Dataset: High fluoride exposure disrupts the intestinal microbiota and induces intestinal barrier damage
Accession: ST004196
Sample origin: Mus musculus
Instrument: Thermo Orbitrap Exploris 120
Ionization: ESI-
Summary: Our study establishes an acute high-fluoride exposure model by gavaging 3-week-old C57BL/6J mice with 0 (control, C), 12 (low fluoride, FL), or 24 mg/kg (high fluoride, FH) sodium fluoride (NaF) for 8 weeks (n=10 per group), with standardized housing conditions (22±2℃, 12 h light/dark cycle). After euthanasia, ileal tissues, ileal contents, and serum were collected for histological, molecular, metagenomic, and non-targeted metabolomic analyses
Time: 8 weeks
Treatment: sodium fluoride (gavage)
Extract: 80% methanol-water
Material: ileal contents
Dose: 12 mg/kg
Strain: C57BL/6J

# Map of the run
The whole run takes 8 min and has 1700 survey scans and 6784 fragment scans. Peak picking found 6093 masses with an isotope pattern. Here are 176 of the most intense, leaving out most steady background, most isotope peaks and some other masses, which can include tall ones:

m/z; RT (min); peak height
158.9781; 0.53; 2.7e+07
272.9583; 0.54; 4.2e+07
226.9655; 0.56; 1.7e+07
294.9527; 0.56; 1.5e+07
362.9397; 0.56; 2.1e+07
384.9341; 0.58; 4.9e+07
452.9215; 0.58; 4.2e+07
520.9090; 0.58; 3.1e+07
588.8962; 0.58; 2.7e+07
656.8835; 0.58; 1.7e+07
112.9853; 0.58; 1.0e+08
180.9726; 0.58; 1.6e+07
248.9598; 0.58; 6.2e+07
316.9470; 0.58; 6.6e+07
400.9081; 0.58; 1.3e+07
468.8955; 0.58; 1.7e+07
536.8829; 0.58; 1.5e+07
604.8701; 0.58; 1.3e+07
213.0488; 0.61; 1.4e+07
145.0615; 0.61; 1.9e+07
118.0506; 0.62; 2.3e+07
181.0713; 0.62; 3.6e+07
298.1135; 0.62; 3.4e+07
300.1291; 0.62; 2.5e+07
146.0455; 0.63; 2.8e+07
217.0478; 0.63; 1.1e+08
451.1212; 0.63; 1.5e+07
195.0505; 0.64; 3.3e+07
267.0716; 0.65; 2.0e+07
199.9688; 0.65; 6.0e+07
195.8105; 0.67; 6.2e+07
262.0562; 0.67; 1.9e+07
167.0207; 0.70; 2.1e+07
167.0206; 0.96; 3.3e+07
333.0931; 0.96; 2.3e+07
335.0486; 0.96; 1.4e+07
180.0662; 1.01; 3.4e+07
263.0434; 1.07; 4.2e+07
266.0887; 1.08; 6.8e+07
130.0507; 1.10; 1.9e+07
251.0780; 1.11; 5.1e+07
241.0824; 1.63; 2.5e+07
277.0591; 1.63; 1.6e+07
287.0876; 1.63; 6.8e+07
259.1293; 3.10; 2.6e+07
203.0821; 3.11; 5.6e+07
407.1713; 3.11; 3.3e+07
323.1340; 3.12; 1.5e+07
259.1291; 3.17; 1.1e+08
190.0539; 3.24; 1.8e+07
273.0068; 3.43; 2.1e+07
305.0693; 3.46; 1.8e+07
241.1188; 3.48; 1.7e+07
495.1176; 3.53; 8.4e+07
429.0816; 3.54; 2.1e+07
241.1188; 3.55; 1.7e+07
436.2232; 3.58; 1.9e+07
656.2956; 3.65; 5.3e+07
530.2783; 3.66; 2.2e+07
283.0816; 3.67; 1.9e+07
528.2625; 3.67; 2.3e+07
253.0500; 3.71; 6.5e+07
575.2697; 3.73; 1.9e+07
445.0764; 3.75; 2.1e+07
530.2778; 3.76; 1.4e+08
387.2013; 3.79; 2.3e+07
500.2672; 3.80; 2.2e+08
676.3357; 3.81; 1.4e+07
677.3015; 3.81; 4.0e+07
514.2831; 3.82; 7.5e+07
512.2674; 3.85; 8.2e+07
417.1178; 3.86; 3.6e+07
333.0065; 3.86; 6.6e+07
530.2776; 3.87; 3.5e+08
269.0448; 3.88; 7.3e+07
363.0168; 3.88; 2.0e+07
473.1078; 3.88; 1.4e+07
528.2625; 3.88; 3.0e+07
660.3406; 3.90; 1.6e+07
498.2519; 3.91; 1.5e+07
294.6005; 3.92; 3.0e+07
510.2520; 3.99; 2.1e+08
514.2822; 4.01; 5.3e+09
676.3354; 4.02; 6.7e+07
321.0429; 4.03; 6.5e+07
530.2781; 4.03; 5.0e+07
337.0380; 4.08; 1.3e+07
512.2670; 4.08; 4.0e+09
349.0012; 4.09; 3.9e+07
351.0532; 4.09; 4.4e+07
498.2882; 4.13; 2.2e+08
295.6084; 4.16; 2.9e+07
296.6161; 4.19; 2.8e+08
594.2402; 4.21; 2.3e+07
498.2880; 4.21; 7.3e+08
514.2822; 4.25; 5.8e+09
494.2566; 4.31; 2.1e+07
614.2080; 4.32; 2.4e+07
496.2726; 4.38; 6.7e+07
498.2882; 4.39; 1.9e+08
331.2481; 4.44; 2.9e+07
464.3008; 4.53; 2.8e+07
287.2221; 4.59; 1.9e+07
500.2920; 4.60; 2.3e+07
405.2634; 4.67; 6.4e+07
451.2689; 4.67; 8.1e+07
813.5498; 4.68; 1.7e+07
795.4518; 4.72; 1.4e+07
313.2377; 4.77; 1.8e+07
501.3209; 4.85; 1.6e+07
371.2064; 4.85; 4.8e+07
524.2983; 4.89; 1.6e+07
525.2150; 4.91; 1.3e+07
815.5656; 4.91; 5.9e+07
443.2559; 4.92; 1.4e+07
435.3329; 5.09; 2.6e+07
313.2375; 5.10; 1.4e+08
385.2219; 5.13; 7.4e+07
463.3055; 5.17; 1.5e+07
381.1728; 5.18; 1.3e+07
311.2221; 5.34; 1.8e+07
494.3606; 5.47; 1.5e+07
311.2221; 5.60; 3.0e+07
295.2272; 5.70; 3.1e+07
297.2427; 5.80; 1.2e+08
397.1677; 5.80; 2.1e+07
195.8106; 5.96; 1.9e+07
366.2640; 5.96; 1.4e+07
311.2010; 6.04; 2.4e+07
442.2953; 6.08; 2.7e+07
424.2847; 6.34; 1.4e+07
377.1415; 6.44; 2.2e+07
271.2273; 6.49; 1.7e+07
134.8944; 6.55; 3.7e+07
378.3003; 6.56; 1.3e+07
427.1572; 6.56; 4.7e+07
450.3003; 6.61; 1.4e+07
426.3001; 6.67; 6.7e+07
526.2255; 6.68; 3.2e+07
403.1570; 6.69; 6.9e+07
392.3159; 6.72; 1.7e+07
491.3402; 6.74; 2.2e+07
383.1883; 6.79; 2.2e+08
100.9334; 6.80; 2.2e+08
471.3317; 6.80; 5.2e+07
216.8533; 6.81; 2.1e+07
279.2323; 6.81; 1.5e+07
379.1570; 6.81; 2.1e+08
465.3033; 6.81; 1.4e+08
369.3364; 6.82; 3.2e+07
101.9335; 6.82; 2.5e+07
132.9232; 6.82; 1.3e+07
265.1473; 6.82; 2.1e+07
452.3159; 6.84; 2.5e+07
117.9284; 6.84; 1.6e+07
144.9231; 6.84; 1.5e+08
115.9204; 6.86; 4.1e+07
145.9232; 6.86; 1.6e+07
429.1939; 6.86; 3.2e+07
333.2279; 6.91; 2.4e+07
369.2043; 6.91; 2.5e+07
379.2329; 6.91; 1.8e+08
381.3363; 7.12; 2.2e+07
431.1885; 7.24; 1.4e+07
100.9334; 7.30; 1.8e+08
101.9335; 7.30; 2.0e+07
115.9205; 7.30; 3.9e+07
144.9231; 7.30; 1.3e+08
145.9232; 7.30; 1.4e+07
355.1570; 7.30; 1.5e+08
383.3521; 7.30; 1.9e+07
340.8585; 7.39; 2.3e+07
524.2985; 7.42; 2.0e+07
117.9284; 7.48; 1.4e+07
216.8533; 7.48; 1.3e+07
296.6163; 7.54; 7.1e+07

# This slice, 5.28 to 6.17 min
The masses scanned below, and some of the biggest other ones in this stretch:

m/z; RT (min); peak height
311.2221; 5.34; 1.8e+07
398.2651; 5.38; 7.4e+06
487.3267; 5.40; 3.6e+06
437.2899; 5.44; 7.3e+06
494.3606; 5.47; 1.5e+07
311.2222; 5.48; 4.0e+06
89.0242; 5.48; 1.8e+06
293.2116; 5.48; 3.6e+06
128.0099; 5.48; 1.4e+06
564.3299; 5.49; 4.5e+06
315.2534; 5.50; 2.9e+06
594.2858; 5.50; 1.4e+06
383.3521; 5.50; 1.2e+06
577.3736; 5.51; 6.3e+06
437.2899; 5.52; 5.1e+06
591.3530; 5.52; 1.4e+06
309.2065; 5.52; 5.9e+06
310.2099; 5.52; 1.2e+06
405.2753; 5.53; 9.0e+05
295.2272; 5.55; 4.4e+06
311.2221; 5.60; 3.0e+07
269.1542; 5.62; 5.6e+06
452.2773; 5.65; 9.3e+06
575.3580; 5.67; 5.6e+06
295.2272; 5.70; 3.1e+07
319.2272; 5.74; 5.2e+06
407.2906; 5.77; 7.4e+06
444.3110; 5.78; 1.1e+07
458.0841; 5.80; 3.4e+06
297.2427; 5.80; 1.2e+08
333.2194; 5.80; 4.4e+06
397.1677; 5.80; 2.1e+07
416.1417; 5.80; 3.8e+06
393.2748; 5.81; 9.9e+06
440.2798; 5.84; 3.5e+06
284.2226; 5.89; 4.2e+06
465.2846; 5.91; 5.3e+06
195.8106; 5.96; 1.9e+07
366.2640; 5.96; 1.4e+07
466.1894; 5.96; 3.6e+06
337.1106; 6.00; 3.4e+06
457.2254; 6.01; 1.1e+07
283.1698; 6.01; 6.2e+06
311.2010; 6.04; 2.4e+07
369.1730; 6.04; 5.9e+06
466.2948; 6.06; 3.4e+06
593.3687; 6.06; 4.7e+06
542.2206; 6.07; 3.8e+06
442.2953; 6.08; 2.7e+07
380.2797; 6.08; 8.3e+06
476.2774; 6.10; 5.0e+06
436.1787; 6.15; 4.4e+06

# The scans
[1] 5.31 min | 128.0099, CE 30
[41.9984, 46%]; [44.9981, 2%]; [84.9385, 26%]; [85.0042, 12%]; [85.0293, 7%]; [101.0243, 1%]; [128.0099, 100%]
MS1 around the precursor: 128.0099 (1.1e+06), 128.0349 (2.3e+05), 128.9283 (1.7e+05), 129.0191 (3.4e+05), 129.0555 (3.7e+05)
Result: The ion is C3H2N3O3-.
Peaks:
128.0099 C3H2N3O3- precursor
85.0042 C2HN2O2- (loss of HNCO)
41.9984 CNO- (loss of C2H2N2O2)

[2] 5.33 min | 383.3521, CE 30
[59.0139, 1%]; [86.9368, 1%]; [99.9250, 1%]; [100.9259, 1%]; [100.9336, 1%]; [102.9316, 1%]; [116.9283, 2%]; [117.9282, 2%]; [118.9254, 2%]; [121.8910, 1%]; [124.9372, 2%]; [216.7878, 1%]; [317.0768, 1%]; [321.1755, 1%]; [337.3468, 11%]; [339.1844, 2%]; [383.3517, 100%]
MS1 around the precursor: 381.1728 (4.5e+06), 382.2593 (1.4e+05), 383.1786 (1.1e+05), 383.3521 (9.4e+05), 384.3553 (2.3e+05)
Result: The ion is C24H47O3-.
Peaks:
383.3517 C24H47O3- precursor
337.3468 C23H45O- (loss of CH2O2)
59.0139 C2H3O2-

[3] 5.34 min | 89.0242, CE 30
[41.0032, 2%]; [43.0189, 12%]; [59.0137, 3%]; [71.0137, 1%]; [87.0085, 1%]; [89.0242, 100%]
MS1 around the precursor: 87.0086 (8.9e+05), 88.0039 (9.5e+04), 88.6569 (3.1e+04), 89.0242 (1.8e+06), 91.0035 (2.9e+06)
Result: The ion is C3H5O3-.
Peaks:
89.0242 C3H5O3- precursor
71.0137 C3H3O2- (loss of H2O)
59.0137 C2H3O2- (loss of CH2O)
43.0189 C2H3O- (loss of CH2O2)
41.0032 C2HO- (loss of CH4O2)

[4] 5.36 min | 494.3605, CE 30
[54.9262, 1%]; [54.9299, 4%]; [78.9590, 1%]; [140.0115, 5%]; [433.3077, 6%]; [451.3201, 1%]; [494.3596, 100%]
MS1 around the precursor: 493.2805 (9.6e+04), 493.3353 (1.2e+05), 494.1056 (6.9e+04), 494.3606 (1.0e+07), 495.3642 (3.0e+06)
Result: Likely the lipid LPE O-20:0 (C25H54NO6P, [M-H]-).
Peaks:
494.3596 C25H53NO6P- precursor
433.3077 C23H46O5P- (loss of C2H7NO)
140.0115 C2H7NO4P-
78.9590 O3P-

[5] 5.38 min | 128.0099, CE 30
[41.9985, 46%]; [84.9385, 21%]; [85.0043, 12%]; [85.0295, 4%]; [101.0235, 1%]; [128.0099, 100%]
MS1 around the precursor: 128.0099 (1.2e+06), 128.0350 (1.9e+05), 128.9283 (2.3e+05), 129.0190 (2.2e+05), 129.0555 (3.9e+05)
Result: The ion is C3H2N3O3-.
Peaks:
128.0099 C3H2N3O3- precursor
85.0043 C2HN2O2- (loss of HNCO)
41.9985 CNO- (loss of C2H2N2O2)

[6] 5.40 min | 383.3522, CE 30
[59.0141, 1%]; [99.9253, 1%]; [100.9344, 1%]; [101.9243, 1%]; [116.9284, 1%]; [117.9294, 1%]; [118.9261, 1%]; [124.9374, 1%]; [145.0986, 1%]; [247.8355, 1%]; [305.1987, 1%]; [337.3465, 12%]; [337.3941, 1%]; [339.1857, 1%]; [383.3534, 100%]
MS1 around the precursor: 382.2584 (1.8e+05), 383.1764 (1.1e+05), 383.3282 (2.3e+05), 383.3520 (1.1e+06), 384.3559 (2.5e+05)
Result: The ion is C24H47O3-. Class: Fatty Acyls.
Peaks:
383.3534 C24H47O3- precursor
337.3465 C23H45O- (loss of CH2O2)
59.0141 C2H3O2-

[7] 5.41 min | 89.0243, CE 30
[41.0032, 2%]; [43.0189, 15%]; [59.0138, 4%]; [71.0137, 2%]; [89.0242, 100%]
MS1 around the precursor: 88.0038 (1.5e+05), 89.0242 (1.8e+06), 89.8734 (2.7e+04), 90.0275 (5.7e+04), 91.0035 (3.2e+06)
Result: The ion is C3H5O3-.
Peaks:
89.0242 C3H5O3- precursor
71.0137 C3H3O2- (loss of H2O)
59.0138 C2H3O2- (loss of CH2O)
43.0189 C2H3O- (loss of CH2O2)
41.0032 C2HO- (loss of CH4O2)

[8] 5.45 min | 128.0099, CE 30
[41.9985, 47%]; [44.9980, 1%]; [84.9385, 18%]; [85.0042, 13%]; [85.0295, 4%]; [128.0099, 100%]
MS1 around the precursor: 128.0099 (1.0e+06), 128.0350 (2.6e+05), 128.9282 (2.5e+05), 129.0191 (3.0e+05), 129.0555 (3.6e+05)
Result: The ion is C3H2N3O3-.
Peaks:
128.0099 C3H2N3O3- precursor
85.0042 C2HN2O2- (loss of HNCO)
41.9985 CNO- (loss of C2H2N2O2)

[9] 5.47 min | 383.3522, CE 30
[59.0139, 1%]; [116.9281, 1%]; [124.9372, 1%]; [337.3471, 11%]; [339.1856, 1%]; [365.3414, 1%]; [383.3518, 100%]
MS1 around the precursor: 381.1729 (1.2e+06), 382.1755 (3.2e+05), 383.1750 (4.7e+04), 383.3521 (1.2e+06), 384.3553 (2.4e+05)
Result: The ion is C24H47O3-.
Peaks:
383.3518 C24H47O3- precursor
365.3414 C24H45O2- (loss of H2O)
337.3471 C23H45O- (loss of CH2O2)
59.0139 C2H3O2-

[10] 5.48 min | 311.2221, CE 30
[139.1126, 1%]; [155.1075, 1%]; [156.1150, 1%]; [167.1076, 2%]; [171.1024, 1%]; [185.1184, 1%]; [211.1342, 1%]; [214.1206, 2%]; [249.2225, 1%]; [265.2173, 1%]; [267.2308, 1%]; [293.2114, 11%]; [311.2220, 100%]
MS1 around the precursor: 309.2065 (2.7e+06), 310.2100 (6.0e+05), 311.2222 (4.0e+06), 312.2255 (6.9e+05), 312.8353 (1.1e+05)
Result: The ion is C18H31O4-.
Peaks:
311.2220 C18H31O4- precursor
293.2114 C18H29O3- (loss of H2O)
265.2173 C17H29O2- (loss of CH2O2)
249.2225 C17H29O- (loss of CH2O3)
211.1342 C12H19O3-
185.1184 C10H17O3-
171.1024 C9H15O3-
167.1076 C10H15O2-
155.1075 C9H15O2-
139.1126 C9H15O-

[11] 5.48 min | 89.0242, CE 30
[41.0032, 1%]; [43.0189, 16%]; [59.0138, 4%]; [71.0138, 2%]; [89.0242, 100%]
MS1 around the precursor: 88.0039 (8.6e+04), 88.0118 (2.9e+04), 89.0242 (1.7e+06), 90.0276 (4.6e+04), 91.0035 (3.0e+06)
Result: The ion is C3H5O3-.
Peaks:
89.0242 C3H5O3- precursor
71.0138 C3H3O2- (loss of H2O)
59.0138 C2H3O2- (loss of CH2O)
43.0189 C2H3O- (loss of CH2O2)
41.0032 C2HO- (loss of CH4O2)

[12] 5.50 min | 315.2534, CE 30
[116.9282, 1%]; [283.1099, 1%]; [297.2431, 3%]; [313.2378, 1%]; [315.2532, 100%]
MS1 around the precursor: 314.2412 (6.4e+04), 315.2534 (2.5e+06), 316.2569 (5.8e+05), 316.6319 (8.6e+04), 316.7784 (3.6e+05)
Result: Likely formula C18H36O4 ([M-H]-, ion C18H35O4-).
Possible structures for C18H36O4 [M-H]- (probability):
9,12-dihydroxy stearic acid, CCCCCCC(O)CCC(O)CCCCCCCC(=O)O, p=0.28
10,13-dihydroxyoctadecanoic acid, CCCCCC(O)CCC(O)CCCCCCCCC(=O)O, p=0.09
10,11-dihydroxy stearic acid, CCCCCCCC(O)C(O)CCCCCCCCC(=O)O, p=0.07
9,10-Dihydroxystearic acid, CCCCCCCCC(O)C(O)CCCCCCCC(=O)O, p=0.06
11,12-dihydroxyoctadecanoic acid, CCCCCCC(O)C(O)CCCCCCCCCC(=O)O, p=0.06
something else, p=0.44
Peaks:
315.2532 C18H35O4- precursor
297.2431 C18H33O3- (loss of H2O)

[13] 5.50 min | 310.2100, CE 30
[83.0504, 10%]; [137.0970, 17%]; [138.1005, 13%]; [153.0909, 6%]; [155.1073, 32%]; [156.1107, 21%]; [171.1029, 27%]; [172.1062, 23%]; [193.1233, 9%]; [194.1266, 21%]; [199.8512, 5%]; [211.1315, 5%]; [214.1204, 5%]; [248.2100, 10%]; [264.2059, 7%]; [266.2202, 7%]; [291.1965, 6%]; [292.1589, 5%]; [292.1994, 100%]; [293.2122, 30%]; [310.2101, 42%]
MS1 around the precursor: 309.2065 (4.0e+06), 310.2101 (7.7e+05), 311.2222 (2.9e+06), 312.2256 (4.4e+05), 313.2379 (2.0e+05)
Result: The ion is C18H29O4-. What was isolated is the M+1 isotope of that ion.

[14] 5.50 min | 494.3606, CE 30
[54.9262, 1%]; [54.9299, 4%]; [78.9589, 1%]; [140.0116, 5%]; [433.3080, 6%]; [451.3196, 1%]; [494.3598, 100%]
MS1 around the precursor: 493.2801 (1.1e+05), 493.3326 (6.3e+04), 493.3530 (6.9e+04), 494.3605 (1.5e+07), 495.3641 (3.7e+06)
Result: Likely the lipid LPE O-20:0 (C25H54NO6P, [M-H]-).
Peaks:
494.3598 C25H53NO6P- precursor
451.3196 C23H48O6P- (loss of C2H5N)
433.3080 C23H46O5P- (loss of C2H7NO)
140.0116 C2H7NO4P-
78.9589 O3P-

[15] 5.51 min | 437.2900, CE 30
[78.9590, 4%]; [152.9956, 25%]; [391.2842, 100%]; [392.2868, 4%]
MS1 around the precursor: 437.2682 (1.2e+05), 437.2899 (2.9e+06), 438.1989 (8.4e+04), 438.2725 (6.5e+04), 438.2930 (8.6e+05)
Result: The ion is C25H41O6-.
Peaks:
391.2842 C24H39O4- (loss of CH2O2)

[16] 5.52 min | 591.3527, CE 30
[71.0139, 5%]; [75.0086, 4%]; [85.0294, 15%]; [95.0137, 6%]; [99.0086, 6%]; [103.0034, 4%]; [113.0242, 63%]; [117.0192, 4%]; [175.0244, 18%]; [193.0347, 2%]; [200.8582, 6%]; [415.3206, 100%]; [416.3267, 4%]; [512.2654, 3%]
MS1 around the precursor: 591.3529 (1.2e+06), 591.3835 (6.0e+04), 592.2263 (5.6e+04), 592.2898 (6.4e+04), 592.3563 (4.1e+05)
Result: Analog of Olean-12-en-28-oic acid, 3-(beta-D-glucopyranuronosyloxy)-23-hydroxy-, (3beta,5xi,9xi,18xi)- (CC1(C)CCC2(C(=O)O)CCC3(C)C(=CCC4C5(C)CCC(OC6OC(C(=O)O)C(O)C(O)C6O)C(C)(CO)C5CCC43C)C2C1); mass difference -56.0262, -C3H4O. 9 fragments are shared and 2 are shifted. That gives C33H52O9 ([M-H]-). Treat the relationship as a lead only.
Peaks:
415.3206 C27H43O3-
175.0244 C6H7O6-
113.0242 C5H5O3-
99.0086 C4H3O3-
85.0294 C4H5O2-
75.0086 C2H3O3-
71.0139 C3H3O2-

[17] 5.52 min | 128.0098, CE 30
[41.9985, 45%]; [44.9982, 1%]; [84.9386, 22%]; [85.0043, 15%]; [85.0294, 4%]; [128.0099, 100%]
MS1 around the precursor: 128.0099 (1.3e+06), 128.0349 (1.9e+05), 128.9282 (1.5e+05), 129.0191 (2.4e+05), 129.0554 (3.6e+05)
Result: The ion is C3H2N3O3-.
Peaks:
128.0099 C3H2N3O3- precursor
85.0043 C2HN2O2- (loss of HNCO)
41.9985 CNO- (loss of C2H2N2O2)

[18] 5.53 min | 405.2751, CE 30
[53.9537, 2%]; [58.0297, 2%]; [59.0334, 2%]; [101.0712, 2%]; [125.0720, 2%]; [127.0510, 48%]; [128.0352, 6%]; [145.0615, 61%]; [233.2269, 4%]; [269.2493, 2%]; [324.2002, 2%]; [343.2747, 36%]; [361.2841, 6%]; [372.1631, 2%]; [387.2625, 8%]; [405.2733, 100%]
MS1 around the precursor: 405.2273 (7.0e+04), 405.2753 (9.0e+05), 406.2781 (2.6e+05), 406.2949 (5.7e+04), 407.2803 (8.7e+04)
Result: Likely the lipid FA 18:3 amide of glutamine (C23H38N2O4, [M-H]-).
Peaks:
405.2733 C23H37N2O4- precursor
343.2747 C22H35N2O- (loss of CH2O3)
233.2269 C17H29-
145.0615 C5H9N2O3-
128.0352 C5H6NO3-
127.0510 C5H7N2O2-

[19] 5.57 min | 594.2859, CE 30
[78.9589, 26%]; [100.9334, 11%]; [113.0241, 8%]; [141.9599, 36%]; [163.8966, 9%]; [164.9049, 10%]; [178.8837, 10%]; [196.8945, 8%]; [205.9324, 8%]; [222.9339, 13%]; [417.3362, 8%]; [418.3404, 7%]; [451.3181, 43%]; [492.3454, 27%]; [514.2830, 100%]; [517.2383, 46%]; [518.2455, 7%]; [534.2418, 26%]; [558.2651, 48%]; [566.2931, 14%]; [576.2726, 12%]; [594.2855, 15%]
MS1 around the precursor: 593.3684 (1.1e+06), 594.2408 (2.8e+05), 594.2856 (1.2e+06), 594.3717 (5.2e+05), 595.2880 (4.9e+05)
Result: Neutral losses: 2 H2O to 558.2651. Tentative formulas, best first: C27H49NO9PS- 0.09. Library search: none.

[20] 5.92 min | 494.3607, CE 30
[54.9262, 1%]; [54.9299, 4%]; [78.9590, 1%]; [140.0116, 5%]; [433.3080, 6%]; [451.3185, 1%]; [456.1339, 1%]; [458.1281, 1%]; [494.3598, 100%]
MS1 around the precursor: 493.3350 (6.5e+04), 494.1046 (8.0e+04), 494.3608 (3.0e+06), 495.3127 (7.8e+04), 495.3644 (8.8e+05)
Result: Likely the lipid LPE O-20:0 (C25H54NO6P, [M-H]-).
Peaks:
494.3598 C25H53NO6P- precursor
451.3185 C23H48O6P- (loss of C2H5N)
433.3080 C23H46O5P- (loss of C2H7NO)
140.0116 C2H7NO4P-
78.9590 O3P-

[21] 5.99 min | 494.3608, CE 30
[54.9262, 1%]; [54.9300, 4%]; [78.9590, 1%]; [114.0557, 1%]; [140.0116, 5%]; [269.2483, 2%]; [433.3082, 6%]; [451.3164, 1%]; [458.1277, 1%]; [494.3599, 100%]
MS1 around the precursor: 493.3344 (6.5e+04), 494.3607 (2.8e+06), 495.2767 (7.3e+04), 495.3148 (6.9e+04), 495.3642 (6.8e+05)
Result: Likely the lipid LPE O-20:0 (C25H54NO6P, [M-H]-).
Peaks:
494.3599 C25H53NO6P- precursor
433.3082 C23H46O5P- (loss of C2H7NO)
269.2483 C17H33O2-
140.0116 C2H7NO4P-
114.0557 C5H8NO2-
78.9590 O3P-

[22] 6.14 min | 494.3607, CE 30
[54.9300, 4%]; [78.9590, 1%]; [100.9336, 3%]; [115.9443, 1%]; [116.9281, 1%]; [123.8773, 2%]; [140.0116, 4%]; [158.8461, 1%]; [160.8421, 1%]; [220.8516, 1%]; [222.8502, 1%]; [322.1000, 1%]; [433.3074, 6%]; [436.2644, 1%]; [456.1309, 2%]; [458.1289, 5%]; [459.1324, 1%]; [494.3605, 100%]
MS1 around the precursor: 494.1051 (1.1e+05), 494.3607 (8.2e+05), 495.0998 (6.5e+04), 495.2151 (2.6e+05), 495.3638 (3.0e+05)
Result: Tentatively the lipid LPE O-20:0 (C25H54NO6P, [M-H]-).

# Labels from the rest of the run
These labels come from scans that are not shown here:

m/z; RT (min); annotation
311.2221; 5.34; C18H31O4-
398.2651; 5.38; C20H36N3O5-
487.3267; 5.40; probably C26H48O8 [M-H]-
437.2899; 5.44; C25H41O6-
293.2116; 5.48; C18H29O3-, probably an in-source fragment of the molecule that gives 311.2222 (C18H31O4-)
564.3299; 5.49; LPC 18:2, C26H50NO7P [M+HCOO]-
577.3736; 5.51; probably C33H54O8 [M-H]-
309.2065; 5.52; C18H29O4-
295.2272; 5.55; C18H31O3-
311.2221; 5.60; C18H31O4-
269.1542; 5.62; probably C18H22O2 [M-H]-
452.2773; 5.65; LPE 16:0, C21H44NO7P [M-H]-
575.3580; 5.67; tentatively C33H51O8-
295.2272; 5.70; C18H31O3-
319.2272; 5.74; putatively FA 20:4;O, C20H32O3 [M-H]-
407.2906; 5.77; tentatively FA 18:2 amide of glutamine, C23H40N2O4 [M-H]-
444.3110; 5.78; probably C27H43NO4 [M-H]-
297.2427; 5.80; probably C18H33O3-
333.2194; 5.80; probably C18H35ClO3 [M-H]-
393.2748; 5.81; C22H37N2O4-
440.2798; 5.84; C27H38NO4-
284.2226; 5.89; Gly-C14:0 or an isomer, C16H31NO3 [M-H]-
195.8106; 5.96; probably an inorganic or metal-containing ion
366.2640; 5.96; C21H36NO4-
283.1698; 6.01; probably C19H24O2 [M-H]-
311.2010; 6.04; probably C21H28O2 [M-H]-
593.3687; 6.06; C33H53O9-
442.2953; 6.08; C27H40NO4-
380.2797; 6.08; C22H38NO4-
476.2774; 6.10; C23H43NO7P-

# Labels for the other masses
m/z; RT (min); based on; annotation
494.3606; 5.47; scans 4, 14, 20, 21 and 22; likely LPE O-20:0, C25H54NO6P [M-H]-
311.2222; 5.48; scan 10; C18H31O4-
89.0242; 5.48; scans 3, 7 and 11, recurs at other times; C3H5O3- (perhaps background, or a peak's tail)
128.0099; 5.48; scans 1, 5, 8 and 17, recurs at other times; C3H2N3O3- (perhaps background, or a peak's tail)
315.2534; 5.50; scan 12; probably C18H36O4 [M-H]-
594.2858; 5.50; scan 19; unknown
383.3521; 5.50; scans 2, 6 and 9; C24H47O3-
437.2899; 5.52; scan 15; C25H41O6-
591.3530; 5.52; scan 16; probably C33H52O9 [M-H]-
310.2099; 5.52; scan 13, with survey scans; probably an isotope peak of 309.2065
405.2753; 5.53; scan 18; likely FA 18:3 amide of glutamine, C23H38N2O4 [M-H]-
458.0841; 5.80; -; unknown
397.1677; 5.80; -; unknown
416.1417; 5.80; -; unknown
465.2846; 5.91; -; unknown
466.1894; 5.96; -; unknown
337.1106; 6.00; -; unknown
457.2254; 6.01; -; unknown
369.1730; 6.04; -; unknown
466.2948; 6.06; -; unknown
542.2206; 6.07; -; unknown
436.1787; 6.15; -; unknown